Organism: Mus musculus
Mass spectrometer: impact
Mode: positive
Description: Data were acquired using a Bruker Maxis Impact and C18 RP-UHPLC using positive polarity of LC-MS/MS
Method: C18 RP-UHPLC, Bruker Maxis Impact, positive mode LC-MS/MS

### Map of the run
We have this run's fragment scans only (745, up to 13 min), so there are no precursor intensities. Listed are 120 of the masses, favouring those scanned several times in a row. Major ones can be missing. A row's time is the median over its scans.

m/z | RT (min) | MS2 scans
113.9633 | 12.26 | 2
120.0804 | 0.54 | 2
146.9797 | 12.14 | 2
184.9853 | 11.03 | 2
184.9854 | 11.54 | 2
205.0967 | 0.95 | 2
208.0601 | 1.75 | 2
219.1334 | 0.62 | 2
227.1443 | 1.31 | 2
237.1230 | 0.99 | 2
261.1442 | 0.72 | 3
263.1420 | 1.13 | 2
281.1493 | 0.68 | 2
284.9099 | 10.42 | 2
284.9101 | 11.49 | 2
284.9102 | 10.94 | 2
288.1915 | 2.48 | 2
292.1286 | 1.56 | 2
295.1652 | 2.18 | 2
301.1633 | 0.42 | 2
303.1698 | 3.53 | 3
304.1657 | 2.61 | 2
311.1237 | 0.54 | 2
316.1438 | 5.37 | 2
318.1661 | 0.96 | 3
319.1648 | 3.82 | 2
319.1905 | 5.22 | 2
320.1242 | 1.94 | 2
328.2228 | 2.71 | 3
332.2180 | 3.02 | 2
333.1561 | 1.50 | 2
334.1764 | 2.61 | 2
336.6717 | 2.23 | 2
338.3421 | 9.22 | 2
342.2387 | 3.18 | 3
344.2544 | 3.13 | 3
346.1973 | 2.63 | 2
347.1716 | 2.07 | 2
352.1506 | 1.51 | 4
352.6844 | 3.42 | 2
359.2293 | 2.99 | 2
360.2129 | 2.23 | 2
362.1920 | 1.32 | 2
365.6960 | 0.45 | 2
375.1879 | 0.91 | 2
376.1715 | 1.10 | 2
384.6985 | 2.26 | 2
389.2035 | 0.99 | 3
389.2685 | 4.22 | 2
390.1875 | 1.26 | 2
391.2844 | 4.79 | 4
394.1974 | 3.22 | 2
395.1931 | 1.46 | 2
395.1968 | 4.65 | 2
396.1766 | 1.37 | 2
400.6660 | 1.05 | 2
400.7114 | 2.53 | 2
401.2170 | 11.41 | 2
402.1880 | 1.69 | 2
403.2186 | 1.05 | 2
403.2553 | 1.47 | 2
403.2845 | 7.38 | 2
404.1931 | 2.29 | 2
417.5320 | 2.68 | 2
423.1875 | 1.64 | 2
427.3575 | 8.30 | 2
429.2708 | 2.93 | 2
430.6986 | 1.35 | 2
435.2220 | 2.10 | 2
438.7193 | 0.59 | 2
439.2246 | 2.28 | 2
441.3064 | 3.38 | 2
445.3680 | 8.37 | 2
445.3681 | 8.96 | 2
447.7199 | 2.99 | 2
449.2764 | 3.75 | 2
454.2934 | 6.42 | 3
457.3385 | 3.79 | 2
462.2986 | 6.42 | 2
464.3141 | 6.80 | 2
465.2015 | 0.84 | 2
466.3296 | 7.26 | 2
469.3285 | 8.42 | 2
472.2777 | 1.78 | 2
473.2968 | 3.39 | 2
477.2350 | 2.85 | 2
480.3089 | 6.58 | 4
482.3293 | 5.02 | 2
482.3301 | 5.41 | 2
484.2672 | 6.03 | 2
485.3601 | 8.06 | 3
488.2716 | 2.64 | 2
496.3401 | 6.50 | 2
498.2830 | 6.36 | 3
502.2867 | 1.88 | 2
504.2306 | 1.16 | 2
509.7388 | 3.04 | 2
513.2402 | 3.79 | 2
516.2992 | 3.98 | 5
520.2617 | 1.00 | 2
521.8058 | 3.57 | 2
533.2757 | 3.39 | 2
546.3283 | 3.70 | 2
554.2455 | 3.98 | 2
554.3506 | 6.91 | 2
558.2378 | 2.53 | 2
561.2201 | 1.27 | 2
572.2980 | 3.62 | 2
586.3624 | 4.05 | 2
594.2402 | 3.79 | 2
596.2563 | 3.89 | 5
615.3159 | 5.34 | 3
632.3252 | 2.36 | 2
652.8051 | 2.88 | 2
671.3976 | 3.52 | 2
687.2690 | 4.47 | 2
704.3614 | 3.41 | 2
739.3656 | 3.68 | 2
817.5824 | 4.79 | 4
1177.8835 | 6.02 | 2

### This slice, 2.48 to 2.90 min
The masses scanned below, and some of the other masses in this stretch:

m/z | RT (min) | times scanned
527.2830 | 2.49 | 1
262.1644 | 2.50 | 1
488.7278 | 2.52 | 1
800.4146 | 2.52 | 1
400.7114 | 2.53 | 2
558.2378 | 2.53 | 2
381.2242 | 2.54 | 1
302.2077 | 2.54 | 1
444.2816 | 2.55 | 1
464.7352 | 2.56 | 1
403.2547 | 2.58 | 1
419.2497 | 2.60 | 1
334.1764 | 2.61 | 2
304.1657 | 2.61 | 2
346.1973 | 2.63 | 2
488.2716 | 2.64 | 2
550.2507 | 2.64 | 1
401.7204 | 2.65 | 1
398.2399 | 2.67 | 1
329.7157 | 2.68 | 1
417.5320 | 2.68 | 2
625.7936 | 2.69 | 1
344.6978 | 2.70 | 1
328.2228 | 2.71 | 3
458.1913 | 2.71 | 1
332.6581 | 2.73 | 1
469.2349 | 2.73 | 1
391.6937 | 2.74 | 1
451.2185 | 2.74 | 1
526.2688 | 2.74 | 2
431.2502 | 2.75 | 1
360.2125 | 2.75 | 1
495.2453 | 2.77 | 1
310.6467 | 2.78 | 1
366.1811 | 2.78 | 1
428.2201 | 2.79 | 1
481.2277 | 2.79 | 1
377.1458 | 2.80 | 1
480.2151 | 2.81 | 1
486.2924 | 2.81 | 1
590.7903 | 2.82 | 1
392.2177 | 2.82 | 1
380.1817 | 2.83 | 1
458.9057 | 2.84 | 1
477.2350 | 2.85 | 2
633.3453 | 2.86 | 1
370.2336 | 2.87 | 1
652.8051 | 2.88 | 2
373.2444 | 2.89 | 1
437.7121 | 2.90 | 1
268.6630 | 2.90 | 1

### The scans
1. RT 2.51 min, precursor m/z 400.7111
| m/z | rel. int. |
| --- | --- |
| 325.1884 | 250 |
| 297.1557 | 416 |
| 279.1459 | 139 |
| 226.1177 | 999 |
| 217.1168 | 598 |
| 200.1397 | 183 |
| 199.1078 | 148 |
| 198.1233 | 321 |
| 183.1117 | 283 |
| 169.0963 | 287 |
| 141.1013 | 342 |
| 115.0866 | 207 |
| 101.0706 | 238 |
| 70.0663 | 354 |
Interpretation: By mass alone: 115.0866 C5H11N2O+, 101.0706 C4H9N2O+.

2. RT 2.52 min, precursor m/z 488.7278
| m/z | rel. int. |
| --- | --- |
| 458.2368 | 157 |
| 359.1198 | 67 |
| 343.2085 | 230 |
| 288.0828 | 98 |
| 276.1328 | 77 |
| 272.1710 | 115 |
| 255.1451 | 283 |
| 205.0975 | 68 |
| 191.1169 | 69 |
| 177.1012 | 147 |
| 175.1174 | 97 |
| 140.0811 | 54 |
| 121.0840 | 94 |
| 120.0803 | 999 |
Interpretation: By mass alone: 140.0811 C6H10N3O+.

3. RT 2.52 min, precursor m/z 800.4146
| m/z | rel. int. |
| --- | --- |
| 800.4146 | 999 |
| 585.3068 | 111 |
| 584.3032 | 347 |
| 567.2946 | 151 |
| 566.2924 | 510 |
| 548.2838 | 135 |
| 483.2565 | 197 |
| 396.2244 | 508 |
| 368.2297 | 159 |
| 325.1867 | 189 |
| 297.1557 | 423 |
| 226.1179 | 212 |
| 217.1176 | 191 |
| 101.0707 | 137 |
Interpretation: Tentative composition C34H58N9O13+.
Annotated peaks: 101.0707 C4H9N2O+; 217.1176 C9H17N2O4+; 226.1179 C10H16N3O3+; 800.4146 C34H58N9O13+ precursor

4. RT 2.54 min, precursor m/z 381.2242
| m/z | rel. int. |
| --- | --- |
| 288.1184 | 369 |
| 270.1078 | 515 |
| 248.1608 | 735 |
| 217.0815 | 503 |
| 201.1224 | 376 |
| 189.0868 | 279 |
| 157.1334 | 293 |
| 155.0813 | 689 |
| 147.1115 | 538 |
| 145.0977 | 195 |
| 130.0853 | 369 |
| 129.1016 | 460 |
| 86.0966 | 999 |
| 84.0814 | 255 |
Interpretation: By mass alone: 157.1334 C8H17N2O+, 155.0813 C7H11N2O2+, 129.1016 C6H13N2O+, 86.0966 C5H12N+. Commonly read as 86.0966 (leucine or isoleucine immonium), though other structures fit.

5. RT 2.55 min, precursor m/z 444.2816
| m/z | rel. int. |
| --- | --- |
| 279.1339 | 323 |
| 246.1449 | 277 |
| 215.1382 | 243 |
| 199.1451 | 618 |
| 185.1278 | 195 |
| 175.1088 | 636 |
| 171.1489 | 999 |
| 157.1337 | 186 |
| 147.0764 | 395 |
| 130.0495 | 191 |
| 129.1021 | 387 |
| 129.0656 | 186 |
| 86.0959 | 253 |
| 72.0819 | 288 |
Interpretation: Likely formula C20H37N5O6 ([M+H]+, ion C20H38N5O6+).
Candidates for C20H37N5O6 [M+H]+, with the chance of each: CC(NC(=O)C(NC(=O)C(N)C(C)C)C(C)C)C(=O)NCC(=O)NC(C(=O)O)C(C)C (in silico) (19%); other (81%)
Annotated peaks: 86.0959 C5H12N+; 129.0656 C5H9N2O2+; 129.1021 C6H13N2O+; 130.0495 C5H8NO3+; 147.0764 C5H11N2O3+; 157.1337 C8H17N2O+; 171.1489 C9H19N2O+; 185.1278 C9H17N2O2+; 215.1382 C10H19N2O3+; 246.1449 C10H20N3O4+

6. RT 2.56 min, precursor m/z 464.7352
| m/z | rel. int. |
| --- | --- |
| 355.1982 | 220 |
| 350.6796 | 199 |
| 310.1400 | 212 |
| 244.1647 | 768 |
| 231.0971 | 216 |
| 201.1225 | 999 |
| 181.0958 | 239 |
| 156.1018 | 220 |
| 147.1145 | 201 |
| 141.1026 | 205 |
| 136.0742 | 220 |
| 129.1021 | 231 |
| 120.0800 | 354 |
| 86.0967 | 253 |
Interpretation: By mass alone: 156.1018 C8H14NO2+, 129.1021 C6H13N2O+, 86.0967 C5H12N+. Commonly read as 86.0967 (leucine or isoleucine immonium), though other structures fit.

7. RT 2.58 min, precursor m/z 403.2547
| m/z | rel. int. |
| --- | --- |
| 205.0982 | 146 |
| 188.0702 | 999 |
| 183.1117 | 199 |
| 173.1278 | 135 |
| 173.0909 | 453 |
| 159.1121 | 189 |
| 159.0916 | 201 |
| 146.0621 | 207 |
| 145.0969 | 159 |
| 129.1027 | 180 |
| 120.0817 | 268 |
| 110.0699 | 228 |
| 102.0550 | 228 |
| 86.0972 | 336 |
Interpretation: Likely formula C18H34N4O6 ([M+H]+, ion C18H35N4O6+). This scan alone may not settle the call.
Annotated peaks: 102.0550 C4H8NO2+; 129.1027 C6H13N2O+; 145.0969 C6H13N2O2+; 159.0916 C10H11N2+; 159.1121 C7H15N2O2+; 173.0909 C7H13N2O3+; 173.1278 C8H17N2O2+; 183.1117 C9H15N2O2+; 188.0702 C11H10NO2+

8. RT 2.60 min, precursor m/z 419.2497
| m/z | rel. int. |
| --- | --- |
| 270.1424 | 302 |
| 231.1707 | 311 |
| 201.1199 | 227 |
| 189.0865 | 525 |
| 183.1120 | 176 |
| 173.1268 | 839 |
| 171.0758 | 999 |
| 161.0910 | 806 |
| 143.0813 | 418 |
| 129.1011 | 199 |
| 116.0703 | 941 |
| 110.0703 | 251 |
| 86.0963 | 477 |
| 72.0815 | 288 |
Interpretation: Tentatively CC(C)CC(NC(=O)C(NC(=O)C(NC(=O)C(N)CO)C(C)O)C(C)C)C(=O)O or a related isomer (C18H34N4O7, [M+H]+).
Candidates for C18H34N4O7 [M+H]+, with the chance of each: CC(C)CC(NC(=O)C(NC(=O)C(NC(=O)C(N)CO)C(C)O)C(C)C)C(=O)O (22%); CCC(C)C(NC(=O)C(NC(=O)C(NC(=O)C(N)CO)C(C)O)C(C)C)C(=O)O (in silico) (4%); other (74%)
Annotated peaks: 72.0815 C4H10N+; 86.0963 C5H12N+; 110.0703 C5H8N3+; 116.0703 C5H10NO2+; 129.1011 C6H13N2O+; 143.0813 C6H11N2O2+; 161.0910 C6H13N2O3+; 171.0758 C7H11N2O3+; 183.1120 C9H15N2O2+; 189.0865 C7H13N2O4+; 231.1707 C11H23N2O3+

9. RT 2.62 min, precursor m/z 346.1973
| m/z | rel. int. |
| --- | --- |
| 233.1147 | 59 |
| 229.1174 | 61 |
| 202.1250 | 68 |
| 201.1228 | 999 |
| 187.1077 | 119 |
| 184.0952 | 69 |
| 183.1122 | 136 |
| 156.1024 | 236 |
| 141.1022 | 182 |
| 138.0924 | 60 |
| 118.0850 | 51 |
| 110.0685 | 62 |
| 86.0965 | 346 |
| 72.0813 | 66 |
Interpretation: Likely formula C15H27N3O6 ([M+H]+, ion C15H28N3O6+).
Candidates for C15H27N3O6 [M+H]+, with the chance of each: Asp-Ile-Val, CCC(C)C(NC(=O)C(N)CC(=O)O)C(=O)NC(C(=O)O)C(C)C (15%); Asp-Leu-Val, CC(C)CC(NC(=O)C(N)CC(=O)O)C(=O)NC(C(=O)O)C(C)C (12%); other (73%)
Annotated peaks: 72.0813 C4H10N+; 86.0965 C5H12N+; 118.0850 C5H12NO2+; 141.1022 C7H13N2O+; 156.1024 C8H14NO2+; 183.1122 C9H15N2O2+; 187.1077 C8H15N2O3+; 201.1228 C9H17N2O3+; 229.1174 C10H17N2O4+

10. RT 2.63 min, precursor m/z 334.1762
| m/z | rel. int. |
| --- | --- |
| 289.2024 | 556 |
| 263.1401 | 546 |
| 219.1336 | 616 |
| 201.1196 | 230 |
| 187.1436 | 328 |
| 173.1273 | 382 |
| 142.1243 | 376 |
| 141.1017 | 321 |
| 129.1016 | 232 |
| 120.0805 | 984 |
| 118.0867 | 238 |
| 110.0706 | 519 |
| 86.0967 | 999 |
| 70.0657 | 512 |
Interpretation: Likely formula C17H23N3O4 ([M+H]+, ion C17H24N3O4+). This scan alone may not settle the call.
Candidates for C17H23N3O4 [M+H]+, with the chance of each: Ala-Pro-Phe, CC(N)C(=O)N1CCCC1C(=O)NC(Cc1ccccc1)C(=O)O (45%); CNCC(=O)N1CCCC1C(=O)NC(Cc1ccccc1)C(=O)O (in silico) (3%); other (52%)
Annotated peaks: 70.0657 C4H8N+; 86.0967 C5H12N+; 110.0706 C5H8N3+; 118.0867 C5H12NO2+; 129.1016 C6H13N2O+; 141.1017 C7H13N2O+; 173.1273 C8H17N2O2+; 187.1436 C9H19N2O2+; 219.1336 C9H19N2O4+; 263.1401 C17H17N3+•

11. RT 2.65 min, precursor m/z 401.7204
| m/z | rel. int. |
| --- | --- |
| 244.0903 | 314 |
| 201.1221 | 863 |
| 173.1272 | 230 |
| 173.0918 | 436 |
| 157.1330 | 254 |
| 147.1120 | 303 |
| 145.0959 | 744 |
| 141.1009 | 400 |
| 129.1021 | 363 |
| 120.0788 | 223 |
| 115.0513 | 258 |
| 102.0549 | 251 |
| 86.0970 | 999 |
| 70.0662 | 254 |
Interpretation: By mass alone: 173.0918 C7H13N2O3+, 157.1330 C8H17N2O+, 147.1120 C6H15N2O2+, 129.1021 C6H13N2O+, 102.0549 C4H8NO2+.

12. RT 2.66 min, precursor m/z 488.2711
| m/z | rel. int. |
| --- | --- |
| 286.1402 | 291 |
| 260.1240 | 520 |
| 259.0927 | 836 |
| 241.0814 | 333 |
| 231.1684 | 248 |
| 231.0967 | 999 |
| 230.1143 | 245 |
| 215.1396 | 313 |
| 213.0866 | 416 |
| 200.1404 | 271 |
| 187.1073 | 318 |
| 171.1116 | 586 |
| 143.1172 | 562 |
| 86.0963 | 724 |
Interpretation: Likely formula C21H37N5O8 ([M+H]+, ion C21H38N5O8+).
Annotated peaks: 86.0963 C5H12N+; 143.1172 C7H15N2O+; 171.1116 C8H15N2O2+; 187.1073 C8H15N2O3+; 213.0866 C9H13N2O4+; 231.0967 C9H15N2O5+; 241.0814 C10H13N2O5+; 259.0927 C10H15N2O6+; 260.1240 C10H18N3O5+; 286.1402 C14H22O6+•

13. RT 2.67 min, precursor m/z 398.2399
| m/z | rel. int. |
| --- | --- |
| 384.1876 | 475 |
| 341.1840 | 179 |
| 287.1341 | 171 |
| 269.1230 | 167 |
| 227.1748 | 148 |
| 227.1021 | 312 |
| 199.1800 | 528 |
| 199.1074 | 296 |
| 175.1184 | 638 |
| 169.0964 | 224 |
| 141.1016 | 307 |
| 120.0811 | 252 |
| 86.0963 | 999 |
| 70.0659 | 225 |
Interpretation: By mass alone: 141.1016 C7H13N2O+, 86.0963 C5H12N+. Commonly read as 86.0963 (leucine or isoleucine immonium), though other structures fit. Formula candidates: C18H32N5O5+ 0.16.

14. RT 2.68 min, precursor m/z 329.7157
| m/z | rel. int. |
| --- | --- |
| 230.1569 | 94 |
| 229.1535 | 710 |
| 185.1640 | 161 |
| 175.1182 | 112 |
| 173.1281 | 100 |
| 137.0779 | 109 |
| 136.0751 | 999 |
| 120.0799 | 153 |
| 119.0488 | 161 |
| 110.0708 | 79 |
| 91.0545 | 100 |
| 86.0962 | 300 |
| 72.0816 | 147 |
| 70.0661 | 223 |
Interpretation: By mass alone: 110.0708 C5H8N3+, 91.0545 C7H7+, 86.0962 C5H12N+. Commonly read as 86.0962 (leucine or isoleucine immonium), though other structures fit.

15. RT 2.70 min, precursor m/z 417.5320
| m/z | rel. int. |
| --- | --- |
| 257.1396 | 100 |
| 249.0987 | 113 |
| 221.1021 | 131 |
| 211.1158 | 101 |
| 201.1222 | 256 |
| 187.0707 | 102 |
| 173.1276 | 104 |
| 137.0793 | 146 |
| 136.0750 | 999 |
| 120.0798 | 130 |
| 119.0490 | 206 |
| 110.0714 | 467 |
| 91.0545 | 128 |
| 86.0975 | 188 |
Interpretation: By mass alone: 136.0750 C8H10NO+, 91.0545 C7H7+. Commonly read as 136.0750 (tyrosine immonium), though other structures fit.

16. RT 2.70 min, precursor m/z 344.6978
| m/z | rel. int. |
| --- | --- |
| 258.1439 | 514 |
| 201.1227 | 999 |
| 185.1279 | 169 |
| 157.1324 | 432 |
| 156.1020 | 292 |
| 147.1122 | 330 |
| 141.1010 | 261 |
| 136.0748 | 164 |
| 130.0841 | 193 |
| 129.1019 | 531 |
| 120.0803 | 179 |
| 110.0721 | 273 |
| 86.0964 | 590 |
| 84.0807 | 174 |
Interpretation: By mass alone: 129.1019 C6H13N2O+, 86.0964 C5H12N+, 84.0807 C5H10N+. Commonly read as 86.0964 (leucine or isoleucine immonium), 84.0807 (lysine or pipecolate immonium), though other structures fit.

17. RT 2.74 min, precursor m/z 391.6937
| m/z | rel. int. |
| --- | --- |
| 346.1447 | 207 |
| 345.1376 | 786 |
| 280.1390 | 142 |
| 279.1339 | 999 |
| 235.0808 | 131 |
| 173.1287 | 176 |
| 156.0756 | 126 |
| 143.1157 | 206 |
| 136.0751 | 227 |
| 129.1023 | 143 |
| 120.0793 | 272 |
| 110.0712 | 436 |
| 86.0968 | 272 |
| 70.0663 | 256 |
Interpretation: By mass alone: 136.0751 C8H10NO+, 129.1023 C6H13N2O+, 110.0712 C5H8N3+, 86.0968 C5H12N+. Commonly read as 136.0751 (tyrosine immonium), 110.0712 (histidine immonium), 86.0968 (leucine or isoleucine immonium), though other structures fit.

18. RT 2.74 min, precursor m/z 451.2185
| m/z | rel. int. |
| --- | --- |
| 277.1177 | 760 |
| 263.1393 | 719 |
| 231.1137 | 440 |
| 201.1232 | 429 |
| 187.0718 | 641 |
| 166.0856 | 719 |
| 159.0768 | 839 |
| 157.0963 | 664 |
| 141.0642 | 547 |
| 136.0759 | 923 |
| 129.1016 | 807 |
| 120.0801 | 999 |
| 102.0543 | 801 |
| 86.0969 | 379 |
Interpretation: Likely formula C21H30N4O7 ([M+H]+, ion C21H31N4O7+).
Candidates for C21H30N4O7 [M+H]+, with the chance of each: CC(C)C(NC(=O)CN)C(=O)NC(CCC(=O)O)C(=O)NC(Cc1ccccc1)C(=O)O (in silico) (8%); CC(C)C(N)C(=O)NCC(=O)NC(CCC(=O)O)C(=O)NC(Cc1ccccc1)C(=O)O (in silico) (5%); other (87%)
Annotated peaks: 86.0969 C5H12N+; 102.0543 C4H8NO2+; 129.1016 C6H13N2O+; 136.0759 C8H10NO+; 157.0963 C7H13N2O2+; 159.0768 C6H11N2O3+; 166.0856 C9H12NO2+; 187.0718 C7H11N2O4+; 201.1232 C9H17N2O3+; 263.1393 C14H19N2O3+; 277.1177 C14H17N2O4+

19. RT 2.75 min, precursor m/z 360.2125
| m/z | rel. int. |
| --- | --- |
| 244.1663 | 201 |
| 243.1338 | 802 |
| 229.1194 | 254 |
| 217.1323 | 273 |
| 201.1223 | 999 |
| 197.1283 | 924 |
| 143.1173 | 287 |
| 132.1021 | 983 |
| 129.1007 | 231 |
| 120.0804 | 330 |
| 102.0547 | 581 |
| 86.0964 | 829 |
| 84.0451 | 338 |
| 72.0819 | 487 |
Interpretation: Likely formula C16H29N3O6 ([M+H]+, ion C16H30N3O6+).
Candidates for C16H29N3O6 [M+H]+, with the chance of each: Val-Glu-Leu, CC(C)CC(NC(=O)C(CCC(=O)O)NC(=O)C(N)C(C)C)C(=O)O (11%); Glu-Leu-Val, CC(C)CC(NC(=O)C(N)CCC(=O)O)C(=O)NC(C(=O)O)C(C)C (6%); Val-Glu-Ile, CCC(C)C(NC(=O)C(CCC(=O)O)NC(=O)C(N)C(C)C)C(=O)O (6%); Glu-Val-Leu, CC(C)CC(NC(=O)C(NC(=O)C(N)CCC(=O)O)C(C)C)C(=O)O (4%); Glu-Ile-Val, CCC(C)C(NC(=O)C(N)CCC(=O)O)C(=O)NC(C(=O)O)C(C)C (3%); other (70%)
Annotated peaks: 84.0451 C4H6NO+; 86.0964 C5H12N+; 102.0547 C4H8NO2+; 132.1021 C6H14NO2+; 143.1173 C7H15N2O+; 197.1283 C10H17N2O2+; 201.1223 C9H17N2O3+; 217.1323 C13H17N2O+; 229.1194 C13H15N3O+•; 243.1338 C11H19N2O4+

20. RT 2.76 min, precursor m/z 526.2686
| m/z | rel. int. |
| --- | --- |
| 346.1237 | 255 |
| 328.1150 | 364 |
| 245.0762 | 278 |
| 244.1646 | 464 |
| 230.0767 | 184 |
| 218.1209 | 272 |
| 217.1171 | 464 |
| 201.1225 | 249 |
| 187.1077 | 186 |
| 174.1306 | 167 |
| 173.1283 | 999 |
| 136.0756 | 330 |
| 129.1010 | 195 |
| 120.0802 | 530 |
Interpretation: By mass alone: 173.1283 C8H17N2O2+, 136.0756 C8H10NO+. Commonly read as 136.0756 (tyrosine immonium), though other structures fit.

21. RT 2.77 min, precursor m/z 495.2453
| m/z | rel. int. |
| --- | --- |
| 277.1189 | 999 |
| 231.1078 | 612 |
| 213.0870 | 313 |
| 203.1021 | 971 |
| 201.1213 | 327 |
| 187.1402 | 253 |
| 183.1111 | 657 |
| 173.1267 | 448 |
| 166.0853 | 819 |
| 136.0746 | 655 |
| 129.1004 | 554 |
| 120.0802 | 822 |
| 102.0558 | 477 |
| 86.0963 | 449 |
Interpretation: Likely formula C23H34N4O8 ([M+H]+, ion C23H35N4O8+).
Candidates for C23H34N4O8 [M+H]+, with the chance of each: CC(C)C(N)C(=O)NC(C(=O)NC(CCC(=O)O)C(=O)NC(Cc1ccccc1)C(=O)O)C(C)O (in silico) (17%); other (83%)
Annotated peaks: 86.0963 C5H12N+; 136.0746 C8H10NO+; 166.0853 C9H12NO2+; 203.1021 C8H15N2O4+; 213.0870 C9H13N2O4+; 231.1078 C8H15N4O4+

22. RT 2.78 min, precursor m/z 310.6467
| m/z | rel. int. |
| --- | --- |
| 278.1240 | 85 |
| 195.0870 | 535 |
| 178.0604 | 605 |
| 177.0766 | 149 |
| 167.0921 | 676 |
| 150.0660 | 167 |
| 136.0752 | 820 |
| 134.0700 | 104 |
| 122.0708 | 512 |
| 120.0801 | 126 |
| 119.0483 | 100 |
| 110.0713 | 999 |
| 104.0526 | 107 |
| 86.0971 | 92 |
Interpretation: By mass alone: 110.0713 C5H8N3+. Commonly read as 110.0713 (histidine immonium), though other structures fit.

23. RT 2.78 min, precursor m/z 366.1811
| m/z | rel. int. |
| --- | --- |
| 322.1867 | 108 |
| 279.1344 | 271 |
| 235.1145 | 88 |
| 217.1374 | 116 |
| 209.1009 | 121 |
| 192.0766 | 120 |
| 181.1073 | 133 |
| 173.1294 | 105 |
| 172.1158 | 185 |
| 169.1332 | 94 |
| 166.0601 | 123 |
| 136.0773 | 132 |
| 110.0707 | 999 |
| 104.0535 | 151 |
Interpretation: By mass alone: 169.1332 C9H17N2O+, 166.0601 C7H8N3O2+, 110.0707 C5H8N3+. Commonly read as 110.0707 (histidine immonium), though other structures fit.

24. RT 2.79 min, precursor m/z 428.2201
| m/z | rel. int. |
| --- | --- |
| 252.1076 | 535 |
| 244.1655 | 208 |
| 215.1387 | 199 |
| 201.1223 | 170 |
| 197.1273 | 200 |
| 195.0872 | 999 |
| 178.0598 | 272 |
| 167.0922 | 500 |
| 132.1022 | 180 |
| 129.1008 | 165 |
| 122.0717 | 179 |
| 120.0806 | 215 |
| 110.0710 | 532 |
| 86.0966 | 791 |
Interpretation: By mass alone: 167.0922 C7H11N4O+, 132.1022 C6H14NO2+, 110.0710 C5H8N3+, 86.0966 C5H12N+. Commonly read as 110.0710 (histidine immonium), 86.0966 (leucine or isoleucine immonium), though other structures fit.

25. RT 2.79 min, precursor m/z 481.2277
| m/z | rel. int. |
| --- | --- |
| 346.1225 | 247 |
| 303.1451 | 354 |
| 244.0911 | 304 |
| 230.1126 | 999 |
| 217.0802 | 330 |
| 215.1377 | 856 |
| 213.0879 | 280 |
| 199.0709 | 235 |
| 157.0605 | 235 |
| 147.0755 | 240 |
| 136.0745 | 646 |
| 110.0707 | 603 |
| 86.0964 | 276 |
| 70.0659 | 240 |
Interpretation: By mass alone: 157.0605 C6H9N2O3+, 147.0755 C5H11N2O3+, 110.0707 C5H8N3+, 86.0964 C5H12N+. Commonly read as 110.0707 (histidine immonium), though other structures fit.

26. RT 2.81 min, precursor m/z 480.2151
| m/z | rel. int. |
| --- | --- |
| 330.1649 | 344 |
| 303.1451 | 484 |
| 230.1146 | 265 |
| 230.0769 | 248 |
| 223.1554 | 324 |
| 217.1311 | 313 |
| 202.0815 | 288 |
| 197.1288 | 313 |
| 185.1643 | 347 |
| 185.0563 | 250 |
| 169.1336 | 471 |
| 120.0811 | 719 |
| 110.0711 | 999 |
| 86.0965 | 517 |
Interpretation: By mass alone: 169.1336 C9H17N2O+, 110.0711 C5H8N3+, 86.0965 C5H12N+. Commonly read as 110.0711 (histidine immonium), 86.0965 (leucine or isoleucine immonium), though other structures fit.

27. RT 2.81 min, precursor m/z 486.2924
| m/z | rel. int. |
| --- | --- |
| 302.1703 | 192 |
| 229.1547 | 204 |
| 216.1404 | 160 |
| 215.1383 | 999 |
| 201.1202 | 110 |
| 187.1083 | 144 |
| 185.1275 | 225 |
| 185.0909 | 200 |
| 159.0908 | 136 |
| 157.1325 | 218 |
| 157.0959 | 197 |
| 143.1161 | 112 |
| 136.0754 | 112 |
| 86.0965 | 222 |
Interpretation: Likely formula C22H39N5O7 ([M+H]+, ion C22H40N5O7+). Likely class: Polypeptides.
Annotated peaks: 86.0965 C5H12N+; 136.0754 C8H10NO+; 157.0959 C7H13N2O2+; 157.1325 C8H17N2O+; 159.0908 C10H11N2+; 185.0909 C8H13N2O3+; 185.1275 C9H17N2O2+; 215.1383 C10H19N2O3+; 229.1547 C11H21N2O3+; 302.1703 C13H24N3O5+

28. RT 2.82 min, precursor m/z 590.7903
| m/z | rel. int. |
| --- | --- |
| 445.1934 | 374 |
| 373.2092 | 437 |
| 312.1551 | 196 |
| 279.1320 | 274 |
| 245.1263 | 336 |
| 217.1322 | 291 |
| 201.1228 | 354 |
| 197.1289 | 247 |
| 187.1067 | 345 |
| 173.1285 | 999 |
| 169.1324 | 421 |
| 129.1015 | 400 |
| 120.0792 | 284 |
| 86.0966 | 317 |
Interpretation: By mass alone: 173.1285 C8H17N2O2+, 129.1015 C6H13N2O+, 86.0966 C5H12N+. Commonly read as 86.0966 (leucine or isoleucine immonium), though other structures fit.

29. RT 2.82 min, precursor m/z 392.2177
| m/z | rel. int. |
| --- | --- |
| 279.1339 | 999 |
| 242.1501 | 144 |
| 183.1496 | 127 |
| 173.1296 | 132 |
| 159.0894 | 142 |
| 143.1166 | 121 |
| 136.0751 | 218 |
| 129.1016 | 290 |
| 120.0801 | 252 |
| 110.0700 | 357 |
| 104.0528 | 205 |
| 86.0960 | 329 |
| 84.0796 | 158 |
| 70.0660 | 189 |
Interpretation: Likely formula C20H29N3O5 ([M+H]+, ion C20H30N3O5+).
Candidates for C20H29N3O5 [M+H]+, with the chance of each: Ile-Pro-Tyr, CCC(C)C(N)C(=O)N1CCCC1C(=O)NC(Cc1ccc(O)cc1)C(=O)O (6%); Leu-Pro-Tyr, CC(C)CC(N)C(=O)N1CCCC1C(=O)NC(Cc1ccc(O)cc1)C(=O)O (6%); other (88%)
Annotated peaks: 84.0796 C5H10N+; 86.0960 C5H12N+; 110.0700 C5H8N3+; 129.1016 C6H13N2O+; 136.0751 C8H10NO+; 143.1166 C7H15N2O+; 183.1496 C10H19N2O+; 242.1501 C11H20N3O3+; 279.1339 C14H19N2O4+

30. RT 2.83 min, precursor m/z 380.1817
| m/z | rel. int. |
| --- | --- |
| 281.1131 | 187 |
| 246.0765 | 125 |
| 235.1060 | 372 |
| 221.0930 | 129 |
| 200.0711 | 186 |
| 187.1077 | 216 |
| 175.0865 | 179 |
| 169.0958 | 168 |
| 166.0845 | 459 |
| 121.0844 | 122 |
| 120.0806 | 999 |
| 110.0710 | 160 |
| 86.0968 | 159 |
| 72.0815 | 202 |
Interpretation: Likely formula C18H25N3O6 ([M+H]+, ion C18H26N3O6+).
Annotated peaks: 72.0815 C4H10N+; 86.0968 C5H12N+; 110.0710 C5H8N3+; 169.0958 C8H13N2O2+; 175.0865 C10H11N2O+; 187.1077 C8H15N2O3+; 200.0711 C12H10NO2+; 281.1131 C13H17N2O5+ (C5H9NO lost)

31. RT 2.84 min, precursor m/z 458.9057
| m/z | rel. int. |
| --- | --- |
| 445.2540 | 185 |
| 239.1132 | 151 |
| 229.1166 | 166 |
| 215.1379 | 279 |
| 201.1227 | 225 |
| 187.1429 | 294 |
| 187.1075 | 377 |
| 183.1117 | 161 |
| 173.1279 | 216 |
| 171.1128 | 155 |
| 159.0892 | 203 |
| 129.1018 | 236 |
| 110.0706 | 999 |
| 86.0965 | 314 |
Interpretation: By mass alone: 173.1279 C8H17N2O2+, 171.1128 C8H15N2O2+, 129.1018 C6H13N2O+, 110.0706 C5H8N3+, 86.0965 C5H12N+. Commonly read as 110.0706 (histidine immonium), 86.0965 (leucine or isoleucine immonium), though other structures fit.

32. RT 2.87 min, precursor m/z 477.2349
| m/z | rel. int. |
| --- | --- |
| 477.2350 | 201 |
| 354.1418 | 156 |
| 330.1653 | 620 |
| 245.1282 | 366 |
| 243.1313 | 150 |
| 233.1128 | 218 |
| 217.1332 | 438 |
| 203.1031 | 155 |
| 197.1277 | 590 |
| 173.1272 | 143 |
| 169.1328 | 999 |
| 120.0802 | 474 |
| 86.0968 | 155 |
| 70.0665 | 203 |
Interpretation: By mass alone: 169.1328 C9H17N2O+, 86.0968 C5H12N+. Commonly read as 86.0968 (leucine or isoleucine immonium), though other structures fit.

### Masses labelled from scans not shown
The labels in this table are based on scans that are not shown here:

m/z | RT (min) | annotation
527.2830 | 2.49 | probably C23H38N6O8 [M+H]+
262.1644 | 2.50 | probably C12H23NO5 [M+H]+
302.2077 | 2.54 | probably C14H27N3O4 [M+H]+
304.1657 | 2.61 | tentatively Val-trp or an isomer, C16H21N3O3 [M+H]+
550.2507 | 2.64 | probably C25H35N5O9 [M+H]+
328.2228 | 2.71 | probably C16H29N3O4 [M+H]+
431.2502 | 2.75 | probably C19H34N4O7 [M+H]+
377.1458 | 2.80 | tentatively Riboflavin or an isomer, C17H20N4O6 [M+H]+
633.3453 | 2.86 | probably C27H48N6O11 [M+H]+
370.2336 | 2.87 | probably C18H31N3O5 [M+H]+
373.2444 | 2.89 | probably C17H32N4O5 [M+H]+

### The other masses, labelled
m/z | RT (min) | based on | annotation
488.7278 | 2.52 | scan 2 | unassigned
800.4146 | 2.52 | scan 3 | tentatively C34H58N9O13+
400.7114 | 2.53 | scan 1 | unassigned
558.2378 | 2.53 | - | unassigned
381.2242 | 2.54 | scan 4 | unassigned
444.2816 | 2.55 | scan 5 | probably C20H37N5O6 [M+H]+
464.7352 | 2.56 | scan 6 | unassigned
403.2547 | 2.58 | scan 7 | probably C18H34N4O6 [M+H]+
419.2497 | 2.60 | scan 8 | tentatively CC(C)CC(NC(=O)C(NC(=O)C(NC(=O)C(N)CO)C(C)O)C(C)C)C(=O)O or an isomer, C18H34N4O7 [M+H]+
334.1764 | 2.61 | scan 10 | probably C17H23N3O4 [M+H]+
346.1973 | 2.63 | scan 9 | probably C15H27N3O6 [M+H]+
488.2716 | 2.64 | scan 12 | probably C21H37N5O8 [M+H]+
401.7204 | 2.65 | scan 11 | unassigned
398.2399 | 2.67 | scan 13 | unassigned
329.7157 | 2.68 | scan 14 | unassigned
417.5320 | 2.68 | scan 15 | unassigned
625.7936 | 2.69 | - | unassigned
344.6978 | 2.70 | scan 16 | unassigned
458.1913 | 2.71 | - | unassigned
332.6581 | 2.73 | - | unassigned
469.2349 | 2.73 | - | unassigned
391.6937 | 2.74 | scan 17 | unassigned
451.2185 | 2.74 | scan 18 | probably C21H30N4O7 [M+H]+
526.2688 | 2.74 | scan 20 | unassigned
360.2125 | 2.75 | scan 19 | probably C16H29N3O6 [M+H]+
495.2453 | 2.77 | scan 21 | probably C23H34N4O8 [M+H]+
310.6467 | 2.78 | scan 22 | unassigned
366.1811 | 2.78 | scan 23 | unassigned
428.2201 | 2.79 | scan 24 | unassigned
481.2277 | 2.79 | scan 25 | unassigned
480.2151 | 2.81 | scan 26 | unassigned
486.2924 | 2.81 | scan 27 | probably C22H39N5O7 [M+H]+
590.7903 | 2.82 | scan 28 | unassigned
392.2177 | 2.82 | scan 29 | probably C20H29N3O5 [M+H]+
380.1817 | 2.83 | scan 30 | probably C18H25N3O6 [M+H]+
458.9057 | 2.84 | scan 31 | unassigned
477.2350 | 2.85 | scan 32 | unassigned
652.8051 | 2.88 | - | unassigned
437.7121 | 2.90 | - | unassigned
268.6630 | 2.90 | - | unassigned